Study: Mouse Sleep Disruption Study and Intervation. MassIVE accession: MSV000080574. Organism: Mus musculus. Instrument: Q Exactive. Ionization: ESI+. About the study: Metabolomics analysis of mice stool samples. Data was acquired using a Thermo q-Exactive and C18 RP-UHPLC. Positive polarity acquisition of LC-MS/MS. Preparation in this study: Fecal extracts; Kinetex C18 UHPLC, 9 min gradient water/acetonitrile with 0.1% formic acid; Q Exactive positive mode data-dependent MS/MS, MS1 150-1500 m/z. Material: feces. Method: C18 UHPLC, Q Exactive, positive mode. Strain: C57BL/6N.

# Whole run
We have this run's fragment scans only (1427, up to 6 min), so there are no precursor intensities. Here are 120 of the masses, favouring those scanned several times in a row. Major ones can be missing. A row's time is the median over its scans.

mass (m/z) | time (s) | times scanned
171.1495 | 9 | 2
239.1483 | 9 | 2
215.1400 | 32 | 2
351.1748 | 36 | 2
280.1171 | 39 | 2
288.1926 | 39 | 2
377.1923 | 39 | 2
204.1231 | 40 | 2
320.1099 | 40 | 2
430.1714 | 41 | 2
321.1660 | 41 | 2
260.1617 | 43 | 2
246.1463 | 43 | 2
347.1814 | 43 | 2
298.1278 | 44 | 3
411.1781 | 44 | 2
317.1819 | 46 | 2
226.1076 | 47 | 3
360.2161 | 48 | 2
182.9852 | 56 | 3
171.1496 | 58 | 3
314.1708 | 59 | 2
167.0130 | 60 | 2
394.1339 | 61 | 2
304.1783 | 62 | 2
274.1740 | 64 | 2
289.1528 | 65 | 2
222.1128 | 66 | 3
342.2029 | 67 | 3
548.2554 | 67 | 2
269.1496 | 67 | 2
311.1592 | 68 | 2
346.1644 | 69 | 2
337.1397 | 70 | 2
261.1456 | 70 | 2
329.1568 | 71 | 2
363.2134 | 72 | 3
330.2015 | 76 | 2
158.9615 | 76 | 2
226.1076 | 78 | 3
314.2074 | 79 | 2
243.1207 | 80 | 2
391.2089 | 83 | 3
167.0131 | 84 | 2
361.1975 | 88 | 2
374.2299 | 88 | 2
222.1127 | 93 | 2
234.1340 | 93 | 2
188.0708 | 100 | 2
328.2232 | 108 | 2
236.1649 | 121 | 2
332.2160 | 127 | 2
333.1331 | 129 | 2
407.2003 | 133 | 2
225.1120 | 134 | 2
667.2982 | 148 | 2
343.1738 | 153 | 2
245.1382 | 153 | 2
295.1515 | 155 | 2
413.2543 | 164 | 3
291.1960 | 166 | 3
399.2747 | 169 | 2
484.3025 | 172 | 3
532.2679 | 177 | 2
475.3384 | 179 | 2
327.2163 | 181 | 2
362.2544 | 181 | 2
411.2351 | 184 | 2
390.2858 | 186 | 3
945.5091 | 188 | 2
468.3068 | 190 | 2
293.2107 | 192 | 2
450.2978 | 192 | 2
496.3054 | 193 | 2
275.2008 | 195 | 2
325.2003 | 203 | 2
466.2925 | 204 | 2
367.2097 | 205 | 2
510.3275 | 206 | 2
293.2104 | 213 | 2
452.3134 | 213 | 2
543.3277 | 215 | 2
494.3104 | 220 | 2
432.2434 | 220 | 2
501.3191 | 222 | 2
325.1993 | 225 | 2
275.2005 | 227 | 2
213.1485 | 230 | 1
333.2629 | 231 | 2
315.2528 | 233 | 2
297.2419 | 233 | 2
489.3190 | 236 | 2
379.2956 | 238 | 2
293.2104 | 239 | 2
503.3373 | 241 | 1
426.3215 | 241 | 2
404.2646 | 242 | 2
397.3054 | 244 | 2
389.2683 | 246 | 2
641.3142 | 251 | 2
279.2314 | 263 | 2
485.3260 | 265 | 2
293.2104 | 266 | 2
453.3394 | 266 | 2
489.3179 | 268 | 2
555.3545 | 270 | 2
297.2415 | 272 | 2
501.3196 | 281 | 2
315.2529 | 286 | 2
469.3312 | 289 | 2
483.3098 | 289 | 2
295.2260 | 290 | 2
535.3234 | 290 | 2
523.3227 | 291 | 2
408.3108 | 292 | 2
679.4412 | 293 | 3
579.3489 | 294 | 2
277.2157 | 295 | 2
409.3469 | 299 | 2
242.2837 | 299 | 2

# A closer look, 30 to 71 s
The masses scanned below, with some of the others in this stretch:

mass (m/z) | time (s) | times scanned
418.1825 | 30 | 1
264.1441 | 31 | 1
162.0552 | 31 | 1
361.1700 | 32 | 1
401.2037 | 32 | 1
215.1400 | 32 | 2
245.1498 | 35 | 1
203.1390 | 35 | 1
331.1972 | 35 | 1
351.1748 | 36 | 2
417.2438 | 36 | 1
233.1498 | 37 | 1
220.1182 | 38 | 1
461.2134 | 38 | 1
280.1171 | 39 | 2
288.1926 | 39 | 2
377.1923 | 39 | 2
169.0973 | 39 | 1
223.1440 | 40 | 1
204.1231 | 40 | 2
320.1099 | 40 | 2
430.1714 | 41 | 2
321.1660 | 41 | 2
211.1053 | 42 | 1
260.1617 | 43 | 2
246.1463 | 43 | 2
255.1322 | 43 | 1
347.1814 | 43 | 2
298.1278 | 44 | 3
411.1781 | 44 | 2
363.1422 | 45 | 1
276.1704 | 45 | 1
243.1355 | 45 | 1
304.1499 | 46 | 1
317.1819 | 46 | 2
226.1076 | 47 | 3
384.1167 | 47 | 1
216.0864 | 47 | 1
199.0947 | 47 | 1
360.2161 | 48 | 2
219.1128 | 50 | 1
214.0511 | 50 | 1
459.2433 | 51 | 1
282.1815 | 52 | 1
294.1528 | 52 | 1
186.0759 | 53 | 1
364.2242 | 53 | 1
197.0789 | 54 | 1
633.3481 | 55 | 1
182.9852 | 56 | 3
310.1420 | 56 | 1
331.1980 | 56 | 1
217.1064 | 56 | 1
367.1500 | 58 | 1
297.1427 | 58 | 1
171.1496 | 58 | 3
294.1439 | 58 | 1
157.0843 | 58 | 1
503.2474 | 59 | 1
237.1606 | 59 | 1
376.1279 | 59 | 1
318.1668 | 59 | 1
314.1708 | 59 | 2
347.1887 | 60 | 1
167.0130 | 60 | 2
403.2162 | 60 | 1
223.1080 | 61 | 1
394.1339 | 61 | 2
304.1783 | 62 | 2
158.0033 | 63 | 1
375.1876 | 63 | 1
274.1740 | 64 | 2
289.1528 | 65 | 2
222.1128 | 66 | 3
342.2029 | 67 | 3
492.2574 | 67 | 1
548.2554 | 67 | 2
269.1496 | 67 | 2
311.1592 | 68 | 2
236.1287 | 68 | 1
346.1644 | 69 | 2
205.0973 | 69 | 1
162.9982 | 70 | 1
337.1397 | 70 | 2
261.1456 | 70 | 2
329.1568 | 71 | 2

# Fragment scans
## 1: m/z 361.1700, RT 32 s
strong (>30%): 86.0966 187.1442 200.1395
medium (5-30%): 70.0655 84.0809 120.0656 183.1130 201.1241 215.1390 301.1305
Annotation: C14H25N4O7+; most likely C14H24N4O7 as [M+H]+. No structure assigned.
Peaks:
- 215.1390 C10H19N2O3+ (C4H6N2O4 lost)
- 201.1241 C9H17N2O3+ (C5H8N2O4 lost)
- 200.1395 C9H18N3O2+ (C5H7NO5 lost)
- 187.1442 C9H19N2O2+ (C5H6N2O5 lost)
- 183.1130 C9H15N2O2+ (C5H10N2O5 lost)
- 120.0656 C4H10NO3+
- 86.0966 C5H12N+
- 84.0809 C5H10N+
- 70.0655 C4H8N+

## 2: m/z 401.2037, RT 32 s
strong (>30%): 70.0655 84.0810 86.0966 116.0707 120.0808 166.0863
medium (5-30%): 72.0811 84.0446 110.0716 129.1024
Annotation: Ranked ion formulas (unconfirmed): C17H29N4O7+ 0.14. By mass alone: 129.1024 C6H13N2O+, 120.0808 C8H10N+, 116.0707 C5H10NO2+, 86.0966 C5H12N+, 84.0810 C5H10N+, 84.0446 C4H6NO+, 72.0811 C4H10N+, 70.0655 C4H8N+. Often a marker: 120.0808 (phenylalanine immonium), 86.0966 (leucine or isoleucine immonium), 84.0810 (lysine or pipecolate immonium); isomers are possible.

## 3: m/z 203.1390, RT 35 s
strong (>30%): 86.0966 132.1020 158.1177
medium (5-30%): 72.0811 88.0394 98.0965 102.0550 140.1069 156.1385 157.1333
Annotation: C9H19N2O3+; most likely C9H18N2O3 as [M+H]+. No structure assigned. Class: Carboxylic acids and derivatives.
Possible structures for C9H18N2O3 [M+H]+ (probability):
- Ala-Leu, CC(C)CC(NC(=O)C(C)N)C(=O)O 7%
- 2-(3-aminopropanoylamino)-3-methylpentanoic acid, CCC(C)C(NC(=O)CCN)C(=O)O 5%
- Ala-Ile, CCC(C)C(NC(=O)C(C)N)C(=O)O 4%
- none of these 84%
Peaks:
- 158.1177 C8H16NO2+ (CH3NO lost)
- 157.1333 C8H17N2O+ (CH2O2 lost)
- 140.1069 C8H14NO+ (CH5NO2 lost)
- 132.1020 C6H14NO2+ (C3H5NO lost)
- 102.0550 C4H8NO2+ (C5H11NO lost)
- 98.0965 C6H12N+ (C3H7NO3 lost)
- 88.0394 C3H6NO2+ (C6H13NO lost)
- 86.0966 C5H12N+ (C4H7NO3 lost)
- 72.0811 C4H10N+ (C5H9NO3 lost)

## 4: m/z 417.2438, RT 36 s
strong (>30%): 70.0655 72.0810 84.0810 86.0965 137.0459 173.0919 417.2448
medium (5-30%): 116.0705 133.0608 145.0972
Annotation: By mass alone: 173.0919 C7H13N2O3+, 145.0972 C6H13N2O2+, 137.0459 C5H5N4O+, 116.0705 C5H10NO2+, 86.0965 C5H12N+, 84.0810 C5H10N+, 72.0810 C4H10N+, 70.0655 C4H8N+. Often a marker: 86.0965 (leucine or isoleucine immonium), 84.0810 (lysine or pipecolate immonium), 70.0655 (proline immonium); isomers are possible.

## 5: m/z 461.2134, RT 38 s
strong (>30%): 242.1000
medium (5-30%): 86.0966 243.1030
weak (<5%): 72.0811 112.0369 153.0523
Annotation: Ion formula C18H34N2NaO10+; adduct and structure open.
Peaks:
- 242.1000 C9H17NNaO5+
- 86.0966 C5H12N+

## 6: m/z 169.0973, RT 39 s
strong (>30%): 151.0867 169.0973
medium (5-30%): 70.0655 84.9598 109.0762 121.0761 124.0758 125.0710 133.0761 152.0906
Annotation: Ion formula C8H13N2O2+; adduct and structure open.
Peaks:
- 169.0973 C8H13N2O2+ precursor
- 151.0867 C8H11N2O+ (H2O lost)
- 133.0761 C8H9N2+ (2 H2O lost)
- 125.0710 C6H9N2O+ (C2H4O lost)
- 124.0758 C7H10NO+ (CH3NO lost)
- 121.0761 C7H9N2+ (CH4O2 lost)
- 109.0762 C6H9N2+ (C2H4O2 lost)
- 70.0655 C4H8N+ (C4H5NO2 lost)

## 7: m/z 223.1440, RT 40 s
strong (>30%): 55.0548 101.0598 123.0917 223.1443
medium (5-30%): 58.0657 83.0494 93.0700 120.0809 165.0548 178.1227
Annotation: Ion formula C12H19N2O2+; adduct and structure open.
Peaks:
- 223.1443 C12H19N2O2+ precursor
- 178.1227 C11H16NO+ (CH3NO lost)
- 123.0917 C7H11N2+ (C5H8O2 lost)
- 120.0809 C8H10N+ (C4H9NO2 lost)
- 101.0598 C5H9O2+ (C7H10N2 lost)
- 93.0700 C7H9+ (C5H10N2O2 lost)
- 83.0494 C5H7O+ (C7H12N2O lost)
- 58.0657 C3H8N+ (C9H11NO2 lost)
- 55.0548 C4H7+ (C8H12N2O2 lost)

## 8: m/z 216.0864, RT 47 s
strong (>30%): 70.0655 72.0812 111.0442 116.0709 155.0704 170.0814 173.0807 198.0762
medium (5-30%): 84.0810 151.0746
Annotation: [M+H]+ of C9H13NO5, probably Succinyl-L-proline, O=C(O)CCC(=O)N1CCCC1C(=O)O.
Possible structures for C9H13NO5 [M+H]+ (probability):
- Succinyl-L-proline, O=C(O)CCC(=O)N1CCCC1C(=O)O 79%
- none of these 21%
Peaks:
- 198.0762 C9H12NO4+ (H2O lost)
- 173.0807 C8H13O4+ (HNCO lost)
- 170.0814 C8H12NO3+ (CH2O2 lost)
- 155.0704 C8H11O3+ (CH3NO2 lost)
- 116.0709 C5H10NO2+ (C4H4O3 lost)
- 111.0442 C6H7O2+ (C3H7NO3 lost)
- 84.0810 C5H10N+ (C4H4O5 lost)
- 72.0812 C4H10N+ (C5H4O5 lost)
- 70.0655 C4H8N+ pyrrolinium (proline/pyrrolidine immonium)

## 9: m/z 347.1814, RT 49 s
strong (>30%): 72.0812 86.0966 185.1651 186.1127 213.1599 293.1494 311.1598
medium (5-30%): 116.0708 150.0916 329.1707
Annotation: C15H27N2O7+; most likely C15H26N2O7 as [M+H]+. No structure assigned. Class: Carboxylic acids and derivatives.
Peaks:
- 329.1707 C15H25N2O6+ (H2O lost)
- 311.1598 C15H23N2O5+ (2 H2O lost)
- 293.1494 C15H21N2O4+ (3 H2O lost)
- 213.1599 C11H21N2O2+ (C4H6O5 lost)
- 186.1127 C9H16NO3+ (C6H11NO4 lost)
- 185.1651 C10H21N2O+ (C5H6O6 lost)
- 150.0916 C9H12NO+ (C6H15NO6 lost)
- 116.0708 C5H10NO2+
- 86.0966 C5H12N+
- 72.0812 C4H10N+

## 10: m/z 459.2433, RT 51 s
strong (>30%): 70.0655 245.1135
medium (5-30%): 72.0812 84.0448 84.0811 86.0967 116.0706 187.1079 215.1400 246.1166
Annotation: Ion formula C20H35N4O8+; adduct and structure open.
Peaks:
- 245.1135 C10H17N2O5+
- 215.1400 C10H19N2O3+
- 187.1079 C8H15N2O3+
- 116.0706 C5H10NO2+
- 86.0967 C5H12N+
- 84.0811 C5H10N+
- 84.0448 C4H6NO+
- 72.0812 C4H10N+
- 70.0655 C4H8N+

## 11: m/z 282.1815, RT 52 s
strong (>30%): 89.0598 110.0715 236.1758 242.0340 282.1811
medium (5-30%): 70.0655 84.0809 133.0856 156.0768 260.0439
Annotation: [M+H]+ of C14H23N3O3; a weak lead is 3-(1H-imidazol-5-yl)-2-(octanoylamino)propanoic acid, CCCCCCCC(=O)NC(Cc1cnc[nH]1)C(=O)O or something close to it. Class: Carboxylic acids and derivatives.
Peaks:
- 282.1811 C14H24N3O3+ precursor
- 236.1758 C13H22N3O+ (CH2O2 lost)
- 156.0768 C6H10N3O2+ (C8H14O lost)
- 110.0715 C5H8N3+ (C9H16O3 lost)
- 84.0809 C5H10N+ (C9H14N2O3 lost)
- 70.0655 C4H8N+

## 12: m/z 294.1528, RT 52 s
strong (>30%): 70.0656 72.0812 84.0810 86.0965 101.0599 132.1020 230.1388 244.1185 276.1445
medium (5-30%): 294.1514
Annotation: By mass alone: 132.1020 C6H14NO2+, 101.0599 C5H9O2+, 86.0965 C5H12N+, 84.0810 C5H10N+, 72.0812 C4H10N+, 70.0656 C4H8N+. Often a marker: 86.0965 (leucine or isoleucine immonium), 84.0810 (lysine or pipecolate immonium), 70.0656 (proline immonium); isomers are possible.

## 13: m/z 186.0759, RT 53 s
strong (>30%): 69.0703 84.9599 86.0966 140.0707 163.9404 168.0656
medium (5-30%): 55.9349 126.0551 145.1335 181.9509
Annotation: C8H12NO4+; most likely C8H11NO4 as [M+H]+. No structure assigned.

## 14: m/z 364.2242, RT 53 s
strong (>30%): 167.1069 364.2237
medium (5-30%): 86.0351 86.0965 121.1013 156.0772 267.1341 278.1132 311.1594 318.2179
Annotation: Mass differences fit CH2O2 to 318.2179. By mass alone: 86.0965 C5H12N+. Often a marker: 86.0965 (leucine or isoleucine immonium); isomers are possible.

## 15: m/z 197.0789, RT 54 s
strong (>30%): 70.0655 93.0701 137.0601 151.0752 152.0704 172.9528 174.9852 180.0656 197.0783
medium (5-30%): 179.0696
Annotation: Mass differences fit H2O to 179.0696.

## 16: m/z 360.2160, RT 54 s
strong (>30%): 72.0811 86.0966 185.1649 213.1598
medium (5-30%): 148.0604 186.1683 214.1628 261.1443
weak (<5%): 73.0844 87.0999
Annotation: By mass alone: 86.0966 C5H12N+, 72.0811 C4H10N+. Often a marker: 86.0966 (leucine or isoleucine immonium); isomers are possible.

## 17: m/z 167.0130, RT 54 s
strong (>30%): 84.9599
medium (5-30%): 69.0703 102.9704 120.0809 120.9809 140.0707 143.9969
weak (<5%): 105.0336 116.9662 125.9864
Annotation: Probably not a sample metabolite as such: calcium adduct ion, CaC5H7N2O2+.

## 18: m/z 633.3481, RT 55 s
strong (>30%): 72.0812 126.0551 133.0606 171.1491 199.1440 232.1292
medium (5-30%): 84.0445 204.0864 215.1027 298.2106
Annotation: C27H49N6O11+; most likely C27H48N6O11 as [M+H]+. No structure assigned. Class: Saccharolipids.
Possible structures for C27H48N6O11 [M+H]+ (probability):
- CC(=O)NC1C(NC(=O)CC(NC(=O)C(NC(=O)C(NC(=O)C(N)C(C)C)C(C)C)C(C)C)C(=O)O)OC(CO)C(O)C1O (in silico) 19%
- none of these 81%
Peaks:
- 298.2106 C13H26N6O2+•
- 232.1292 C9H18N3O4+
- 215.1027 C9H15N2O4+
- 204.0864 C8H14NO5+
- 199.1440 C10H19N2O2+
- 171.1491 C9H19N2O+
- 133.0606 C4H9N2O3+
- 126.0551 C6H8NO2+
- 84.0445 C4H6NO+
- 72.0812 C4H10N+

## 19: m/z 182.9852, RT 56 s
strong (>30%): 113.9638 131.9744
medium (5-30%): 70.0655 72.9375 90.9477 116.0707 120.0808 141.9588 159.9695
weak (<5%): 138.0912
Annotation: Likely inorganic or metal-containing ion.

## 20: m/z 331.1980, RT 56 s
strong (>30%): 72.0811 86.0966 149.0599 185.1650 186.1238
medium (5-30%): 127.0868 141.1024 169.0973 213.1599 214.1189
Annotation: [M+H]+ of C14H26N4O5; a weak lead is Asn-Val-Val, CC(C)C(NC(=O)C(NC(=O)C(N)CC(N)=O)C(C)C)C(=O)O or something close to it. Class: Polypeptides.
Possible structures for C14H26N4O5 [M+H]+ (probability):
- Asn-Val-Val, CC(C)C(NC(=O)C(NC(=O)C(N)CC(N)=O)C(C)C)C(=O)O 37%
- none of these 63%
Peaks:
- 214.1189 C9H16N3O3+ (C5H11NO2 lost)
- 213.1599 C11H21N2O2+ (C3H6N2O3 lost)
- 186.1238 C8H16N3O2+ (C6H11NO3 lost)
- 185.1650 C10H21N2O+ (C4H6N2O4 lost)
- 169.0973 C8H13N2O2+ (C6H14N2O3 lost)
- 149.0599 C9H9O2+
- 141.1024 C7H13N2O+ (C7H14N2O4 lost)
- 127.0868 C6H11N2O+
- 86.0966 C5H12N+
- 72.0811 C4H10N+

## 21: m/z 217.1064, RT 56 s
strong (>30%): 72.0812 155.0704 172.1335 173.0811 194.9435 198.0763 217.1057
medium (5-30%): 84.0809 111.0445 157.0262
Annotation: By mass alone: 155.0704 C8H11O3+, 111.0445 C6H7O2+, 84.0809 C5H10N+, 72.0812 C4H10N+. Often a marker: 84.0809 (lysine or pipecolate immonium); isomers are possible.

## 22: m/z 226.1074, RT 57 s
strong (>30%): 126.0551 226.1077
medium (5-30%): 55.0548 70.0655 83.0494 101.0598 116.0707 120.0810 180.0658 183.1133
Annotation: C11H16NO4+; most likely C11H15NO4 as [M+H]+. No structure assigned. A better scan would help confirm this.
Peaks:
- 226.1077 C11H16NO4+ precursor
- 180.0658 C9H10NO3+ (C2H6O lost)
- 126.0551 C6H8NO2+ (C5H8O2 lost)
- 120.0810 C8H10N+ (C3H6O4 lost)
- 116.0707 C5H10NO2+ (C6H6O2 lost)
- 101.0598 C5H9O2+ (C6H7NO2 lost)
- 83.0494 C5H7O+ (C6H9NO3 lost)
- 70.0655 C4H8N+ (C7H8O4 lost)
- 55.0548 C4H7+ (C7H9NO4 lost)

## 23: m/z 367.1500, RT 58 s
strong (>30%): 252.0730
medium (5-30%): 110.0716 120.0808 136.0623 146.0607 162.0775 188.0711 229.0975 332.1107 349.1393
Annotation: Likely 1-beta-D-Glucopyranosyl-L-tryptophan, NC(Cc1cn(C2OC(CO)C(O)C(O)C2O)c2ccccc12)C(=O)O or a close isomer (C17H22N2O7, [M+H]+).
Possible structures for C17H22N2O7 [M+H]+ (probability):
- 1-beta-D-Glucopyranosyl-L-tryptophan, NC(Cc1cn(C2OC(CO)C(O)C(O)C2O)c2ccccc12)C(=O)O 17%
- Tryptophan 2-C-mannoside, NC(Cc1c(C2OC(CO)C(O)C(O)C2O)[nH]c2ccccc12)C(=O)O 11%
- none of these 72%
Peaks:
- 349.1393 C17H21N2O6+ (H2O lost)
- 252.0730 C11H12N2O5+•
- 229.0975 C13H13N2O2+ (C4H10O5 lost)
- 188.0711 C11H10NO2+ (C6H13NO5 lost)
- 146.0607 C9H8NO+
- 120.0808 C8H10N+

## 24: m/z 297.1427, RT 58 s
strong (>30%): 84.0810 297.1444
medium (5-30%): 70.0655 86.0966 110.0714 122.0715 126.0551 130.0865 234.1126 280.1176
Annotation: C14H21N2O5+; most likely C14H20N2O5 as [M+H]+. No structure assigned. Class: Carboxylic acids and derivatives. A better scan would help confirm this.
Possible structures (probability):
- CC(=O)NC(CCCCn1cc(O)c(=O)cc1C)C(=O)O as [M+H]+ (in silico) 5%
- CC(=O)NC(CCCCn1ccc(=O)c(O)c1C)C(=O)O as [M+H]+ (in silico) 3%
- CC(=O)NC(CCCC[n+]1cc(O)cc(CO)c1)C(=O)O as [M]+ 3%
- none of these 89%
Peaks:
- 297.1444 C14H21N2O5+ precursor
- 280.1176 C14H18NO5+ (NH3 lost)
- 234.1126 C13H16NO3+ (CH5NO2 lost)
- 130.0865 C6H12NO2+ (C8H9NO3 lost)
- 126.0551 C6H8NO2+ (C8H13NO3 lost)
- 86.0966 C5H12N+
- 84.0810 C5H10N+
- 70.0655 C4H8N+

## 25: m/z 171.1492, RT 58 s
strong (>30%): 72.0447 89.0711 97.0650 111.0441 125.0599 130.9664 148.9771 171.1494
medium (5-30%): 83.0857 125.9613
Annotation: Ion formula probably C9H19N2O+. Some main peaks are unassigned, so the spectrum may be mixed.

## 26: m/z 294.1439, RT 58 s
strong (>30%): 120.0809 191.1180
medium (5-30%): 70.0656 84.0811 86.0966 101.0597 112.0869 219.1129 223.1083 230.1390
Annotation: [M+H]+ of C14H19N3O4; a weak lead is Gln-Phe, NC(=O)CCC(N)C(=O)NC(Cc1ccccc1)C(=O)O or something close to it.
Peaks:
- 223.1083 C11H15N2O3+ (C3H5NO lost)
- 219.1129 C12H15N2O2+ (C2H5NO2 lost)
- 191.1180 C11H15N2O+ (C3H5NO3 lost)
- 120.0809 C8H10N+ (C6H10N2O4 lost)
- 112.0869 C5H10N3+ (C9H10O4 lost)
- 101.0597 C5H9O2+ (C9H11N3O2 lost)
- 86.0966 C5H12N+
- 84.0811 C5H10N+
- 70.0656 C4H8N+

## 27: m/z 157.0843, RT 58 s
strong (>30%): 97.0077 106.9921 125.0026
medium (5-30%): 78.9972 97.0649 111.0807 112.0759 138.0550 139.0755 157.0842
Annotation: Ion formula probably C6H14NaO3+. Some main peaks are unassigned, so the spectrum may be mixed.

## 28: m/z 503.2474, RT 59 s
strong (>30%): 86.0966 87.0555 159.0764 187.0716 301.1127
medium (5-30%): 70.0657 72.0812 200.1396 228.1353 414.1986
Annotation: C20H35N6O9+; most likely C20H34N6O9 as [M+H]+. No structure assigned. A better scan would help confirm this.
Peaks:
- 414.1986 C17H28N5O7+ (C3H7NO2 lost)
- 228.1353 C10H18N3O3+
- 200.1396 C9H18N3O2+
- 187.0716 C7H11N2O4+
- 159.0764 C6H11N2O3+
- 87.0555 C3H7N2O+
- 86.0966 C5H12N+
- 72.0812 C4H10N+
- 70.0657 C4H8N+

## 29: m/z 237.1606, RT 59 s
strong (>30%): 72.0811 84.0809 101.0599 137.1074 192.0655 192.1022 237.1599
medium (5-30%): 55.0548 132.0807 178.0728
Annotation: C13H21N2O2+; most likely C13H20N2O2 as [M+H]+. No structure assigned. A better scan would help confirm this.
Possible structures for C13H20N2O2 [M+H]+ (probability):
- N-(4-aminobutyl)-3-(4-hydroxyphenyl)propanimidic acid, NCCCCNC(=O)CCc1ccc(O)cc1 18%
- N-(4-aminobutyl)-3-(2-hydroxyphenyl)propanamide, NCCCCNC(=O)CCc1ccccc1O 10%
- none of these 72%
Peaks:
- 237.1599 C13H21N2O2+ precursor
- 192.1022 C11H14NO2+ (C2H7N lost)
- 137.1074 C8H13N2+ (C5H8O2 lost)
- 132.0807 C9H10N+ (C4H11NO2 lost)
- 101.0599 C5H9O2+ (C8H12N2 lost)
- 84.0809 C5H10N+ (C8H11NO2 lost)
- 72.0811 C4H10N+ (C9H11NO2 lost)
- 55.0548 C4H7+ (C9H14N2O2 lost)

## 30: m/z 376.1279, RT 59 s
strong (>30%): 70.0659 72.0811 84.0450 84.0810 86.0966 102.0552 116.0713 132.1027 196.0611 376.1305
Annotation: By mass alone: 132.1027 C6H14NO2+, 116.0713 C5H10NO2+, 102.0552 C4H8NO2+, 86.0966 C5H12N+, 84.0810 C5H10N+, 84.0450 C4H6NO+, 72.0811 C4H10N+, 70.0659 C4H8N+. Often a marker: 86.0966 (leucine or isoleucine immonium), 84.0810 (lysine or pipecolate immonium), 84.0450 (glutamate or glutamine fragment); isomers are possible.

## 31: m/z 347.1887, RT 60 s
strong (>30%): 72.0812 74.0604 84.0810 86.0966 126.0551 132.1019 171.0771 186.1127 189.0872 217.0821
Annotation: By mass alone: 126.0551 C6H8NO2+, 86.0966 C5H12N+, 84.0810 C5H10N+, 74.0604 C3H8NO+, 72.0812 C4H10N+. Often a marker: 86.0966 (leucine or isoleucine immonium), 84.0810 (lysine or pipecolate immonium); isomers are possible.

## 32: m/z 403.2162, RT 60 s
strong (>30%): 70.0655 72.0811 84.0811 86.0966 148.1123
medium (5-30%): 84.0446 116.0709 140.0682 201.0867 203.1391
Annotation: By mass alone: 148.1123 C10H14N+, 116.0709 C5H10NO2+, 86.0966 C5H12N+, 84.0811 C5H10N+, 84.0446 C4H6NO+, 72.0811 C4H10N+, 70.0655 C4H8N+. Often a marker: 86.0966 (leucine or isoleucine immonium), 84.0811 (lysine or pipecolate immonium), 84.0446 (glutamate or glutamine fragment); isomers are possible.

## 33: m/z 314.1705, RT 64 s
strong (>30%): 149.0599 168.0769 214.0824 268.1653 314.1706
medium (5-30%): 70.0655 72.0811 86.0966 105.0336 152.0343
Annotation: Ion formula probably C14H24N3O5+. This ion alone may not settle the call.
Peaks:
- 314.1706 C14H24N3O5+ precursor
- 268.1653 C13H22N3O3+ (CH2O2 lost)
- 214.0824 C8H12N3O4+ (C6H12O lost)
- 168.0769 C7H10N3O2+ (C7H14O3 lost)
- 152.0343 C7H6NO3+ (C7H18N2O2 lost)
- 149.0599 C9H9O2+ (C5H15N3O3 lost)
- 105.0336 C7H5O+
- 86.0966 C5H12N+
- 72.0811 C4H10N+
- 70.0655 C4H8N+

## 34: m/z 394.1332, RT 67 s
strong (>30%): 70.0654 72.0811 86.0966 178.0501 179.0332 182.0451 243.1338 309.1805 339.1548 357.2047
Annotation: C15H24NO11+; most likely C15H23NO11 as [M+H]+. No structure assigned. A better scan would help confirm this.
Possible structures for C15H23NO11 [M+H]+ (probability):
- CC(=O)NC1C(O)CC(O)(C(=O)O)OC1C(OC(C)=O)C(O)COC(C)=O 19%
- CC(=O)NC1C(O)CC(O)(C(=O)O)OC1C(O)C(COC(C)=O)OC(C)=O 5%
- CC(=O)OCC(O)C(O)C1OC(O)(C(=O)O)C(C(C)=O)C(OC(C)=O)C1N 3%
- CC(=O)NC(C(O)CC(=O)C(=O)O)C(O)C(O)C(COC(C)=O)OC(C)=O 3%
- CC(=O)NC(C(O)CC(=O)C(=O)O)C(O)C(OC(C)=O)C(O)COC(C)=O 3%
- none of these 67%
Peaks:
- 182.0451 C8H8NO4+
- 179.0332 C9H7O4+
- 178.0501 C9H8NO3+
- 86.0966 C5H12N+
- 72.0811 C4H10N+
- 70.0654 C4H8N+

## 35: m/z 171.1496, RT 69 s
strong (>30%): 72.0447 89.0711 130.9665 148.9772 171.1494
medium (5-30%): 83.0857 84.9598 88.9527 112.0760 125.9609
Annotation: Ion formula C9H19N2O+; adduct and structure open. Possibly formed in the source.

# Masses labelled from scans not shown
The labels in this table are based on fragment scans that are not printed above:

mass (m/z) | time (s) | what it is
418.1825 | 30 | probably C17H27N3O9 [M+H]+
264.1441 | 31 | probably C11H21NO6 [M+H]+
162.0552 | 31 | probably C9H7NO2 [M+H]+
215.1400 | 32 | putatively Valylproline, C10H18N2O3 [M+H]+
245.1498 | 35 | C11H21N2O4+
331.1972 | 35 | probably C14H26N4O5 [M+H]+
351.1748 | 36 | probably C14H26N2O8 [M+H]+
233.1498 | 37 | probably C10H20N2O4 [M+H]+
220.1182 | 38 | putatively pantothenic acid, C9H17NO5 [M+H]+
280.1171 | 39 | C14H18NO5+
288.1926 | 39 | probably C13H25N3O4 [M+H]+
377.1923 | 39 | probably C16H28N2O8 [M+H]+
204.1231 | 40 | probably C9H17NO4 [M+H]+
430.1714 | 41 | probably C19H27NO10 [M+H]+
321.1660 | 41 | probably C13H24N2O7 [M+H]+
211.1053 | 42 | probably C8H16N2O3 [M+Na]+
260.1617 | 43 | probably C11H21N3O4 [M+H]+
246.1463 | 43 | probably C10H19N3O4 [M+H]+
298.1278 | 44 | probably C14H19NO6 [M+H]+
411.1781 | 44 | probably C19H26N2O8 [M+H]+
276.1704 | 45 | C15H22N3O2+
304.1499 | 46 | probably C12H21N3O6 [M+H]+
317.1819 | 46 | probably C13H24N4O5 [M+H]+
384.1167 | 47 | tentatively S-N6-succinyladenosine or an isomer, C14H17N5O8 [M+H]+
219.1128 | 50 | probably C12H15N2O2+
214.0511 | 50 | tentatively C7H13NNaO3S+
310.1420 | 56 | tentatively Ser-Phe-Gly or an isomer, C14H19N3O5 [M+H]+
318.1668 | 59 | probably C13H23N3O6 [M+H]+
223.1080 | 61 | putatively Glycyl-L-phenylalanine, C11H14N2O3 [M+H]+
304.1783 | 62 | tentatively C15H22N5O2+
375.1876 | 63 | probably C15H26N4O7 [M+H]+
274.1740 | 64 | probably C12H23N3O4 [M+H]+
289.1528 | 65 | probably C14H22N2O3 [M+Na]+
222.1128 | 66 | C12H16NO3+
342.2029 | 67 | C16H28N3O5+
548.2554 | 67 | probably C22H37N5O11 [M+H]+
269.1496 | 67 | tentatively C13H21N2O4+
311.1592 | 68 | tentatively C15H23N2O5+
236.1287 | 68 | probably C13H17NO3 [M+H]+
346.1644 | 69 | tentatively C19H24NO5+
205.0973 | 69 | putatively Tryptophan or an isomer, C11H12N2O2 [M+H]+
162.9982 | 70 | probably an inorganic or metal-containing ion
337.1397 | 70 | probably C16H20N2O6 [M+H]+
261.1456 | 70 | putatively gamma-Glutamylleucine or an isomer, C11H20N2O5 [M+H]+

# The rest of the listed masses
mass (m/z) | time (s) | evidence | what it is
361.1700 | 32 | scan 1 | probably C14H24N4O7 [M+H]+
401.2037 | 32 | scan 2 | not assigned
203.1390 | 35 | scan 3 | probably C9H18N2O3 [M+H]+
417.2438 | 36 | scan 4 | not assigned
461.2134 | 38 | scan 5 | C18H34N2NaO10+
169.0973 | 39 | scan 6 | C8H13N2O2+
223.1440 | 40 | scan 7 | C12H19N2O2+
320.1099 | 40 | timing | probably [M+Na]+ of the molecule that gives 298.1278 (C14H19NO6)
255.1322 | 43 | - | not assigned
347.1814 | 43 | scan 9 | probably C15H26N2O7 [M+H]+
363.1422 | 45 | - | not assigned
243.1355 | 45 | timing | probably [M+H-NH3]+ of the molecule that gives 260.1617 (C11H21N3O4)
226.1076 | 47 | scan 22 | probably C11H15NO4 [M+H]+
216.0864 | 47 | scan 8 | likely Succinyl-L-proline, C9H13NO5 [M+H]+
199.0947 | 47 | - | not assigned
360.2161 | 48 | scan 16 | not assigned
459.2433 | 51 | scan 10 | C20H35N4O8+
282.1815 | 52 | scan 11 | tentatively 3-(1H-imidazol-5-yl)-2-(octanoylamino)propanoic acid or an isomer, C14H23N3O3 [M+H]+
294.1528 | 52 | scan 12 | not assigned
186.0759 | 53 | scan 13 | probably C8H11NO4 [M+H]+
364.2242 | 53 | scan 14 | not assigned
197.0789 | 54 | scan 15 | not assigned
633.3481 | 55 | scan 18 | probably C27H48N6O11 [M+H]+
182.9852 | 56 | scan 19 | probably an inorganic or metal-containing ion
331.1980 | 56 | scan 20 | tentatively Asn-Val-Val or an isomer, C14H26N4O5 [M+H]+
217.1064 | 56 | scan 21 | not assigned
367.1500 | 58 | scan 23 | likely 1-beta-D-Glucopyranosyl-L-tryptophan or an isomer, C17H22N2O7 [M+H]+
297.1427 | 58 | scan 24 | probably C14H20N2O5 [M+H]+
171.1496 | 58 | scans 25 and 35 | tentatively C9H19N2O+ (the spectrum may be mixed)
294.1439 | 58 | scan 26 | tentatively Gln-Phe or an isomer, C14H19N3O4 [M+H]+
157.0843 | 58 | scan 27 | tentatively C6H14NaO3+ (the spectrum may be mixed)
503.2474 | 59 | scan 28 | probably C20H34N6O9 [M+H]+
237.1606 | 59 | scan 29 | probably C13H20N2O2 [M+H]+
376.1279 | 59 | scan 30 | not assigned
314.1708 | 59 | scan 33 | tentatively C14H24N3O5+
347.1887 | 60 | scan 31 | not assigned
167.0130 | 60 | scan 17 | probably a calcium adduct ion
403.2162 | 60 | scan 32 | not assigned
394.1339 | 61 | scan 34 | probably C15H23NO11 [M+H]+
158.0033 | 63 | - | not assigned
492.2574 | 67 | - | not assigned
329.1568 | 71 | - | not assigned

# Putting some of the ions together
- At 43 s, 2 masses probably come from one molecule, C11H21N3O4: 260.1617 [M+H]+ and 243.1355 [M+H-NH3]+.
- At 44 s, 2 masses probably come from one molecule, C14H19NO6: 298.1278 [M+H]+ and 320.1099 [M+Na]+.